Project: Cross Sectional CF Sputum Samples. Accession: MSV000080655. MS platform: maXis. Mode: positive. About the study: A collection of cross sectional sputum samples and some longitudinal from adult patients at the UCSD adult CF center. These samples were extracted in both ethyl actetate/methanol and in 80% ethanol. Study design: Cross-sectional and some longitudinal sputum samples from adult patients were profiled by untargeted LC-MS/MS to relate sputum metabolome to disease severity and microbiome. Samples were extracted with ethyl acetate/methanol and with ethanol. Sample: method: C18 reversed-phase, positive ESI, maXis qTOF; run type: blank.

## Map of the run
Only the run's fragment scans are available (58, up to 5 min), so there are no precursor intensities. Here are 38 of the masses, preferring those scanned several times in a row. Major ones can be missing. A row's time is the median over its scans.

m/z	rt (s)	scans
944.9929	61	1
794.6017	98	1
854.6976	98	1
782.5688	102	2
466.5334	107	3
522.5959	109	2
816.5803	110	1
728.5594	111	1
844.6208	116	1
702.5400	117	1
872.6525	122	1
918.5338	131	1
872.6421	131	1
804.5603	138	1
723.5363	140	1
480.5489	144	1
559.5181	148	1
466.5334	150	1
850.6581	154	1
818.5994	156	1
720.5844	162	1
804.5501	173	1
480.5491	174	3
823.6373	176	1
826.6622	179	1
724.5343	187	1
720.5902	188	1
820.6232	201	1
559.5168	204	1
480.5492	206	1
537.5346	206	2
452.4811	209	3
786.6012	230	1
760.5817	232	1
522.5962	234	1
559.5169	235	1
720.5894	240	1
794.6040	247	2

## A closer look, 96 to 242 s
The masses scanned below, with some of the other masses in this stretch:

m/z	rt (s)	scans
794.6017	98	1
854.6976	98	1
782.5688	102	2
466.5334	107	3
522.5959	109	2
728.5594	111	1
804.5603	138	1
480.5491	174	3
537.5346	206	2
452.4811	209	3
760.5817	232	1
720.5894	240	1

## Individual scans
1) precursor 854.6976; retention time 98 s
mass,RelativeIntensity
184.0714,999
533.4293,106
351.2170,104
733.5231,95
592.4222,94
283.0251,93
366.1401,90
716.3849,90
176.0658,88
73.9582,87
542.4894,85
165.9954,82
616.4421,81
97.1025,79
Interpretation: Lipid: PC O-42:3 (C50H96NO7P, [M+H]+). Sum composition; the individual chains are not resolved.

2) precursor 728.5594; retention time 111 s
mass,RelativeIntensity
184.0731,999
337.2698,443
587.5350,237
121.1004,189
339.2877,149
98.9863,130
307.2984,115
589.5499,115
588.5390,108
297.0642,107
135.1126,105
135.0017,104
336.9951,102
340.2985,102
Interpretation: Best ion formula, uncertain: C41H79NO7P+.
Peak assignments:
- 121.1004 = C9H13+
- 184.0731 = C5H15NO4P+
- 307.2984 = C21H39O+
- 339.2877 = C21H39O3+
- 340.2985 = C24H38N+

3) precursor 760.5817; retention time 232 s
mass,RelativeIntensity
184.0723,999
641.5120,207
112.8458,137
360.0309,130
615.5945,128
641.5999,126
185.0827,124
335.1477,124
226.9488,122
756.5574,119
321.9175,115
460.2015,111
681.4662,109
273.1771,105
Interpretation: PC 34:1, C42H82NO8P, [M+H]+; phosphatidylcholine by its class-specific fragments. Sum composition; the individual chains are not resolved.
Peak assignments:
- 184.0723 = C5H15NO4P+
- 185.0827 = C12H11NO+•
- 641.5999 = C40H82O3P+

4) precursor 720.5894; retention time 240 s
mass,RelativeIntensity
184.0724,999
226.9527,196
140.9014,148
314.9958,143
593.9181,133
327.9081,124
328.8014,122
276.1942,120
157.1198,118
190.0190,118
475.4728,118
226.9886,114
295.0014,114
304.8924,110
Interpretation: Lipid: PC O-32:0 (C40H82NO7P, [M+H]+).
Peak assignments:
- 184.0724 = C5H15NO4P+
- 276.1942 = C17H26NO2+

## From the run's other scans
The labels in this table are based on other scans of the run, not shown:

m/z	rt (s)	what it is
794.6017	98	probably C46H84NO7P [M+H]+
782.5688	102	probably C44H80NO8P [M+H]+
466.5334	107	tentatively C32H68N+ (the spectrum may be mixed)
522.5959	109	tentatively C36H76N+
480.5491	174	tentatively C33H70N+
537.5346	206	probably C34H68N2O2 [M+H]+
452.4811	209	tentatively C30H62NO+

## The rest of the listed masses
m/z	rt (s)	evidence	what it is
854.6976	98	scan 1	PC O-42:3, C50H96NO7P [M+H]+
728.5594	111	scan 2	tentatively C41H79NO7P+
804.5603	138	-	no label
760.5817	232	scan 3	PC 34:1, C42H82NO8P [M+H]+
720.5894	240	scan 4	PC O-32:0, C40H82NO7P [M+H]+